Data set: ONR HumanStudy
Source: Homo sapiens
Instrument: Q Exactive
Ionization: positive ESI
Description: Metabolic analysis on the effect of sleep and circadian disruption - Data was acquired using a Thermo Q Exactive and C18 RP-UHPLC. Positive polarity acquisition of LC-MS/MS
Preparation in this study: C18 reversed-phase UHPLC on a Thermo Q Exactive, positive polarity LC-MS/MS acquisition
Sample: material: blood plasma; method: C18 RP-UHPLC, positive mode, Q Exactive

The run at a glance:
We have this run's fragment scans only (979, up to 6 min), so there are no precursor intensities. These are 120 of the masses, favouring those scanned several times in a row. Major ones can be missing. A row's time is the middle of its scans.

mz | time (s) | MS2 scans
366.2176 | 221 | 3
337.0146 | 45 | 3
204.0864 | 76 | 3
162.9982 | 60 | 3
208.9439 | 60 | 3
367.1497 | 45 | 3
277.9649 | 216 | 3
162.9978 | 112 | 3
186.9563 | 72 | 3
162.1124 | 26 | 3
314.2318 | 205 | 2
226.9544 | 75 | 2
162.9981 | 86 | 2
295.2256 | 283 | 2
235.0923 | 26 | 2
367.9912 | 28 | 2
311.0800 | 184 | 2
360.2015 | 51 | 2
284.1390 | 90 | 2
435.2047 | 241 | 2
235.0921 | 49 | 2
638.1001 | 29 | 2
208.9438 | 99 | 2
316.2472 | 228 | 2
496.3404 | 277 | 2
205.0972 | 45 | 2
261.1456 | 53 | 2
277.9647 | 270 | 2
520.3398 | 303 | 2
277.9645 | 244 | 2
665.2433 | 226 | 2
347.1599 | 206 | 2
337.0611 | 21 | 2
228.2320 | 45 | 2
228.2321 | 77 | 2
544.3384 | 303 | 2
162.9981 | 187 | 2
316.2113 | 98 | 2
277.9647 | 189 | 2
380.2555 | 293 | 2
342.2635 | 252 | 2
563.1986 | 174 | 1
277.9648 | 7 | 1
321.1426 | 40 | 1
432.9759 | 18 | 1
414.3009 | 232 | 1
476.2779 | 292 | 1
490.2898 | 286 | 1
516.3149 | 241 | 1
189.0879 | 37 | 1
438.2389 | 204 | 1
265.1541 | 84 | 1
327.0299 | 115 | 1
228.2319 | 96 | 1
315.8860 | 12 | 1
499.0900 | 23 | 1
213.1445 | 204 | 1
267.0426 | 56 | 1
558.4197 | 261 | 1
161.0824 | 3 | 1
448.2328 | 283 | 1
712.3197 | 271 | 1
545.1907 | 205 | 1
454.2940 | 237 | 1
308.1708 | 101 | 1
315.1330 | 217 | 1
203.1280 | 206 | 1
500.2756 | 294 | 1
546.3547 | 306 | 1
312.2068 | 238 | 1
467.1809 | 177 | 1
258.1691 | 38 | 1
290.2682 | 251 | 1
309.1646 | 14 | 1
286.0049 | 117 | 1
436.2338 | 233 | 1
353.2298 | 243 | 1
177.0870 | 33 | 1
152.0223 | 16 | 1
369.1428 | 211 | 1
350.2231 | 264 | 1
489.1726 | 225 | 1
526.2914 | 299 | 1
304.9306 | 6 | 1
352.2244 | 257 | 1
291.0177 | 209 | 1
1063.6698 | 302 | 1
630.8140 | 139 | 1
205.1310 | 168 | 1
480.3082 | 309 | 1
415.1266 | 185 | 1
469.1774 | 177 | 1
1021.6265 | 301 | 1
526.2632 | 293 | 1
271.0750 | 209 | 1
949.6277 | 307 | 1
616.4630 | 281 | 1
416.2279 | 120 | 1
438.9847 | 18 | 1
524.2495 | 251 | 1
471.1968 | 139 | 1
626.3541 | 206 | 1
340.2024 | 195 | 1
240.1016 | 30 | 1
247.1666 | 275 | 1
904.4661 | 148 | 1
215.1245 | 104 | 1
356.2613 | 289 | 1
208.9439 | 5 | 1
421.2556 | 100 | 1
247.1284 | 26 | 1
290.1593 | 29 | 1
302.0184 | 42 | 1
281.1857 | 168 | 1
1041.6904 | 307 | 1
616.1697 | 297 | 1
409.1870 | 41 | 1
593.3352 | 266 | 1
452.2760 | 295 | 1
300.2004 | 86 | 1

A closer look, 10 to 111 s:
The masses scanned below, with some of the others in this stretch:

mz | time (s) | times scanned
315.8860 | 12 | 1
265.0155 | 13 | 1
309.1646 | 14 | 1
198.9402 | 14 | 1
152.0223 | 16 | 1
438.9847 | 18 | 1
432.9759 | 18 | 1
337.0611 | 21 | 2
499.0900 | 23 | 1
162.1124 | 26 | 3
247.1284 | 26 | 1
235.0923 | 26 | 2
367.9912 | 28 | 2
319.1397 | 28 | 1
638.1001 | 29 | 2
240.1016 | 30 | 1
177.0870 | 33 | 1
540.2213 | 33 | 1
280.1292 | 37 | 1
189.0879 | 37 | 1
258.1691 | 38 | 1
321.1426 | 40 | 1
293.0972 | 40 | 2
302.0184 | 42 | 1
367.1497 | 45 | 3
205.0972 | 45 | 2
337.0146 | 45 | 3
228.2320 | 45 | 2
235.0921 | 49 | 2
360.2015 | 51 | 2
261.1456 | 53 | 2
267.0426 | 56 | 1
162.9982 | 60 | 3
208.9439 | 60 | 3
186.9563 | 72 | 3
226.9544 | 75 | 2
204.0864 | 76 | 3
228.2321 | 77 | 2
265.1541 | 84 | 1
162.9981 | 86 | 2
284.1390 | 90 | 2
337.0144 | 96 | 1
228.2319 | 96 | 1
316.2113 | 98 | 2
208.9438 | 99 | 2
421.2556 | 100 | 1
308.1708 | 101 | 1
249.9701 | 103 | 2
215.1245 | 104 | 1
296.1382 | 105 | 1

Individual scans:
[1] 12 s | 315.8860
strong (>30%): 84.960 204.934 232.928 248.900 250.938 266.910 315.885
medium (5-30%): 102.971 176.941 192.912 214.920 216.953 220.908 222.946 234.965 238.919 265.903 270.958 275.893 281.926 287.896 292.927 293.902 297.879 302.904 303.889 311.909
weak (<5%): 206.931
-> Reads as inorganic or metal-containing ion. Estimated probability 0.80.

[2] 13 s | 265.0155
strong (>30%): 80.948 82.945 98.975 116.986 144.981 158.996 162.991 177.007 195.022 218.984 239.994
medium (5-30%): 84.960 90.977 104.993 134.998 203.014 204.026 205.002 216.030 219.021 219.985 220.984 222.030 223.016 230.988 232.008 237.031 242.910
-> Likely calcium adduct ion: CaC12H10O3Na+. Estimated probability 0.73.

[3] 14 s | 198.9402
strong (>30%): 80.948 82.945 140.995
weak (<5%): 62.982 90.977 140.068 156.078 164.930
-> Reads as inorganic or metal-containing ion. Estimated probability 0.80.

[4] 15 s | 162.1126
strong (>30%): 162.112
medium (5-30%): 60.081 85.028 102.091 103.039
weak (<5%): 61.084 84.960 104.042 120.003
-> Composition C7H16NO3+; not identified further. Estimated probability 1.00.

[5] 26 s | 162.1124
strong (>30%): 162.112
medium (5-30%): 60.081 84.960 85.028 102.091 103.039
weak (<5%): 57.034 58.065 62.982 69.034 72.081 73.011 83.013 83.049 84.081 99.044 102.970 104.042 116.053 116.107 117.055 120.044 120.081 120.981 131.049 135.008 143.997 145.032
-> Composition C7H16NO3+; not identified further. Estimated probability 1.00.

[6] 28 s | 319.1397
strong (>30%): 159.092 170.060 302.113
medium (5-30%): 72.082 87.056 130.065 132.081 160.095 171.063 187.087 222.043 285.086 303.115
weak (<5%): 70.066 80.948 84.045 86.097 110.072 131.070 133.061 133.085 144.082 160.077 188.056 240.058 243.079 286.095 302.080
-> Assigned ions: 302.113 C15H16N3O4+, 170.060 C11H8NO+, 159.092 C10H11N2+, 132.081 C9H10N+. Likely Trp-Asn, NC(=O)CC(NC(=O)C(N)Cc1c[nH]c2ccccc12)C(=O)O or a close isomer (C15H18N4O4, [M+H]+). Estimated probability 0.77. Class: Carboxylic acids and derivatives.

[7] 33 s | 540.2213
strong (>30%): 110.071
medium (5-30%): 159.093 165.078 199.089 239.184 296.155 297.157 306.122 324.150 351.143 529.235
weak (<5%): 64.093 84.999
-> Fragments: 296.155 C9H22N5O6+, 110.071 C5H8N3+. C25H30N7O7+; most likely C25H29N7O7 as [M+H]+. No structure assigned. Estimated probability 0.83.

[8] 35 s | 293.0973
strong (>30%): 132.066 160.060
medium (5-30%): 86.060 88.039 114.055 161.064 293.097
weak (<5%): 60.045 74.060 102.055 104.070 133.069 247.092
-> [M+H]+ of EDTA (C10H16N2O8); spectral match. O=C(O)CN(CCN(CC(=O)O)CC(=O)O)CC(=O)O

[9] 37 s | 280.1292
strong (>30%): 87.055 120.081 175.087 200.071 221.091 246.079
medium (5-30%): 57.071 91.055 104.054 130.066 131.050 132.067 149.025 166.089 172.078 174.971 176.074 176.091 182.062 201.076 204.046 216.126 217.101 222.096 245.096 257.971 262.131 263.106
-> Likely asparaginyl-phenylalanine, NC(=O)CC(N)C(=O)NC(Cc1ccccc1)C(=O)O or a close isomer (C13H17N3O4, [M+H]+). Estimated probability 0.74.

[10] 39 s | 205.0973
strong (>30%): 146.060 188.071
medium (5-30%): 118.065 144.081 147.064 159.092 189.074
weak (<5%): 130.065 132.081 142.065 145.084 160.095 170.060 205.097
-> Neutral losses: H3N (ammonia) to 188.071, CH2O2 (formic acid (or H2O + CO)) to 159.092. Diagnostic: 159.092 tryptophan immonium. Tryptophan, C11H12N2O2, [M+H]+, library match (level 2). SMILES NC(Cc1c[nH]c2ccccc12)C(=O)O The spectrum does not separate it from O=C(O)CNCc1c[nH]c2ccccc12.

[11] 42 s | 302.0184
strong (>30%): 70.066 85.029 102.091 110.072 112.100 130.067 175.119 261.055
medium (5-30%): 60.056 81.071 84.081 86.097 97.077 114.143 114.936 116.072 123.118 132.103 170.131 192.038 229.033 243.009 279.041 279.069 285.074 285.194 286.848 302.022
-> Fragments with one fitting formula: 116.072 C5H10NO2+, 86.097 C5H12N+, 85.029 C4H5O2+, 84.081 C5H10N+, 70.066 C4H8N+.

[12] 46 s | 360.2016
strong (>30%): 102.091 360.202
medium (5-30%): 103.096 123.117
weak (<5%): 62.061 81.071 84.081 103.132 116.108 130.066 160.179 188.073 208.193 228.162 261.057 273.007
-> C17H30NO7+; most likely C17H29NO7 as [M+H]+. No structure assigned. Estimated probability 0.91.
Structure candidates for C17H29NO7 [M+H]+, most likely first: CC1(C)CC(OC(=O)CC(CC(=O)O)C(=O)O)CC(C)(C)N1CCO (in silico) (0.13); other (0.87)

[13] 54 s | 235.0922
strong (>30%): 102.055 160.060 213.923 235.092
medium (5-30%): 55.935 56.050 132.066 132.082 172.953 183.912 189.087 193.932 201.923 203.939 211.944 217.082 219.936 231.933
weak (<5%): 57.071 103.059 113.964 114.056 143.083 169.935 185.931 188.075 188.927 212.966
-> C8H15N2O6+; most likely C8H14N2O6 as [M+H]+. No structure assigned. Estimated probability 1.00.
Structure candidates for C8H14N2O6 [M+H]+, most likely first: Ethylenediaminetriacetic acid, O=C(O)CNCCN(CC(=O)O)CC(=O)O (0.56); other (0.44)

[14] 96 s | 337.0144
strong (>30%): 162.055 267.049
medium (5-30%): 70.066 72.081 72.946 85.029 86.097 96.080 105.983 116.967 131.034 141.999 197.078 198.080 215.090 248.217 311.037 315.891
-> Fragments with one fitting formula: 96.080 C6H10N+, 86.097 C5H12N+, 85.029 C4H5O2+, 72.081 C4H10N+, 70.066 C4H8N+.

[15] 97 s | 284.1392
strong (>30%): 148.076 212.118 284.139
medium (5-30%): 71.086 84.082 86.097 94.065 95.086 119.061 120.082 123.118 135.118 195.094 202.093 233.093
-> Peaks explained: 212.118 C13H14N3+, 148.076 C9H10NO+, 94.065 C6H8N+. Composition C16H18N3O2+; not identified further. Estimated probability 0.99.

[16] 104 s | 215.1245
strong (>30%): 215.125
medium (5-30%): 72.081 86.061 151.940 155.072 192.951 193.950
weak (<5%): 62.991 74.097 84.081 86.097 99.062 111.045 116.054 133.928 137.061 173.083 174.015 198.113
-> Unassigned.

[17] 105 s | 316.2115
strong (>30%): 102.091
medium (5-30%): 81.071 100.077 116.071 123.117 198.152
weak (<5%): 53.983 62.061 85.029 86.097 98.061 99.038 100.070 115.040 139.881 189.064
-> Peaks explained: 123.117 C9H15+, 116.071 C5H10NO2+, 102.091 C5H12NO+, 100.077 C5H10NO+. C16H30NO5+; most likely C16H29NO5 as [M+H]+. No structure assigned. Estimated probability 0.93.
Structure candidates for C16H29NO5 [M+H]+, most likely first: COC(=O)CCC(=O)OCCN1C(C)(C)CC(O)CC1(C)C (0.10); CC1(C)CC(OC(=O)CCCC(=O)O)CC(C)(C)N1CCO (in silico) (0.04); COC(=O)CCC(=O)OC1CC(C)(C)N(CCO)C(C)(C)C1 (in silico) (0.04); other (0.82)

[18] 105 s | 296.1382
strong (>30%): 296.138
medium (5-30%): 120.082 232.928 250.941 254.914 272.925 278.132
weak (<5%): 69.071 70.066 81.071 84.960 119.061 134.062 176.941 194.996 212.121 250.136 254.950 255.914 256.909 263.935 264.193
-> Fragments with one fitting formula: 81.071 C6H9+, 70.066 C4H8N+, 69.071 C5H9+.

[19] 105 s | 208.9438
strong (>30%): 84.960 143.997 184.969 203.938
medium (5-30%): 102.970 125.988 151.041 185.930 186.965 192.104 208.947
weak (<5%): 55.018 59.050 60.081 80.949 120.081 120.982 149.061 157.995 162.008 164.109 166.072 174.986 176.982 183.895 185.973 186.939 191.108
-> Reads as inorganic or metal-containing ion. Estimated probability 0.80.

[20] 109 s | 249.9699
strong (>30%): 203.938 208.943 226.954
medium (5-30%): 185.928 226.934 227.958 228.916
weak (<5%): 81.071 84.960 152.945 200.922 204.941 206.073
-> Reads as inorganic or metal-containing ion. Estimated probability 0.80.

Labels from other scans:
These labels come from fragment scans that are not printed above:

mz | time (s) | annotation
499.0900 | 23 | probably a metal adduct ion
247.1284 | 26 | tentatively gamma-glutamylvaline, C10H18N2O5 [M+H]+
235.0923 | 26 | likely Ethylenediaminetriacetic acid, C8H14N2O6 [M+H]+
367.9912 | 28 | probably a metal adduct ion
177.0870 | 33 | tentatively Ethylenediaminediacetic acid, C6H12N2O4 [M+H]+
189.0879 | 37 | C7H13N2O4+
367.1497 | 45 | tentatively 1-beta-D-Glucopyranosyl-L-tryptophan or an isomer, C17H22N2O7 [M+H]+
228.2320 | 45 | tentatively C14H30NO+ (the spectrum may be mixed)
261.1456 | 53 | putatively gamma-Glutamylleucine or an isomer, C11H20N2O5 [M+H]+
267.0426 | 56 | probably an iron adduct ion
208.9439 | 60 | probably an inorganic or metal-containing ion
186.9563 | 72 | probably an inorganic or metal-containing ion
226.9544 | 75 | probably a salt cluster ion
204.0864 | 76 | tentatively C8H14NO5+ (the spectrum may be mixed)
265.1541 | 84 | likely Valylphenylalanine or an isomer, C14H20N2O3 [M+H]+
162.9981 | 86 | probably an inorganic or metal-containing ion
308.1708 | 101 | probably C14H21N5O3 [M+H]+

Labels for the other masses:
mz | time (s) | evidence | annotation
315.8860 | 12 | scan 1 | probably an inorganic or metal-containing ion
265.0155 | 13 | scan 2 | probably a calcium adduct ion
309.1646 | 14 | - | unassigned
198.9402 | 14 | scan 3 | probably an inorganic or metal-containing ion
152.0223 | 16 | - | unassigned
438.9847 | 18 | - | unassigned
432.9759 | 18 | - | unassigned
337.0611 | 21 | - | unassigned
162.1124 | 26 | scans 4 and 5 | C7H16NO3+
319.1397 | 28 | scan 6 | likely Trp-Asn or an isomer, C15H18N4O4 [M+H]+
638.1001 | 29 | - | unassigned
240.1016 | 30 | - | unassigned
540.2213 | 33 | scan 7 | probably C25H29N7O7 [M+H]+
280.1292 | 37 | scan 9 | likely asparaginyl-phenylalanine or an isomer, C13H17N3O4 [M+H]+
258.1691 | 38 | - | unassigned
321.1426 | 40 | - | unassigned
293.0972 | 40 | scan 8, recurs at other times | putatively EDTA, C10H16N2O8 [M+H]+, usually a lab contaminant (perhaps background, or a peak's tail)
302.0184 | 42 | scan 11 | unassigned
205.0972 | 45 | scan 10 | putatively Tryptophan or an isomer, C11H12N2O2 [M+H]+
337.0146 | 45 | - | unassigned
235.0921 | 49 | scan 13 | probably C8H14N2O6 [M+H]+
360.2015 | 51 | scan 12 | probably C17H29NO7 [M+H]+
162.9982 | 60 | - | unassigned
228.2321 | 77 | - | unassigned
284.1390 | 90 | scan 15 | C16H18N3O2+
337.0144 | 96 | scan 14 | unassigned
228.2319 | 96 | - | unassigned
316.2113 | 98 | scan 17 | probably C16H29NO5 [M+H]+
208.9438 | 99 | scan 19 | probably an inorganic or metal-containing ion
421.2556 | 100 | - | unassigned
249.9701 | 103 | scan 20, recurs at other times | probably an inorganic or metal-containing ion (perhaps background, or a peak's tail)
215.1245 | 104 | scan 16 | unassigned
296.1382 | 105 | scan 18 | unassigned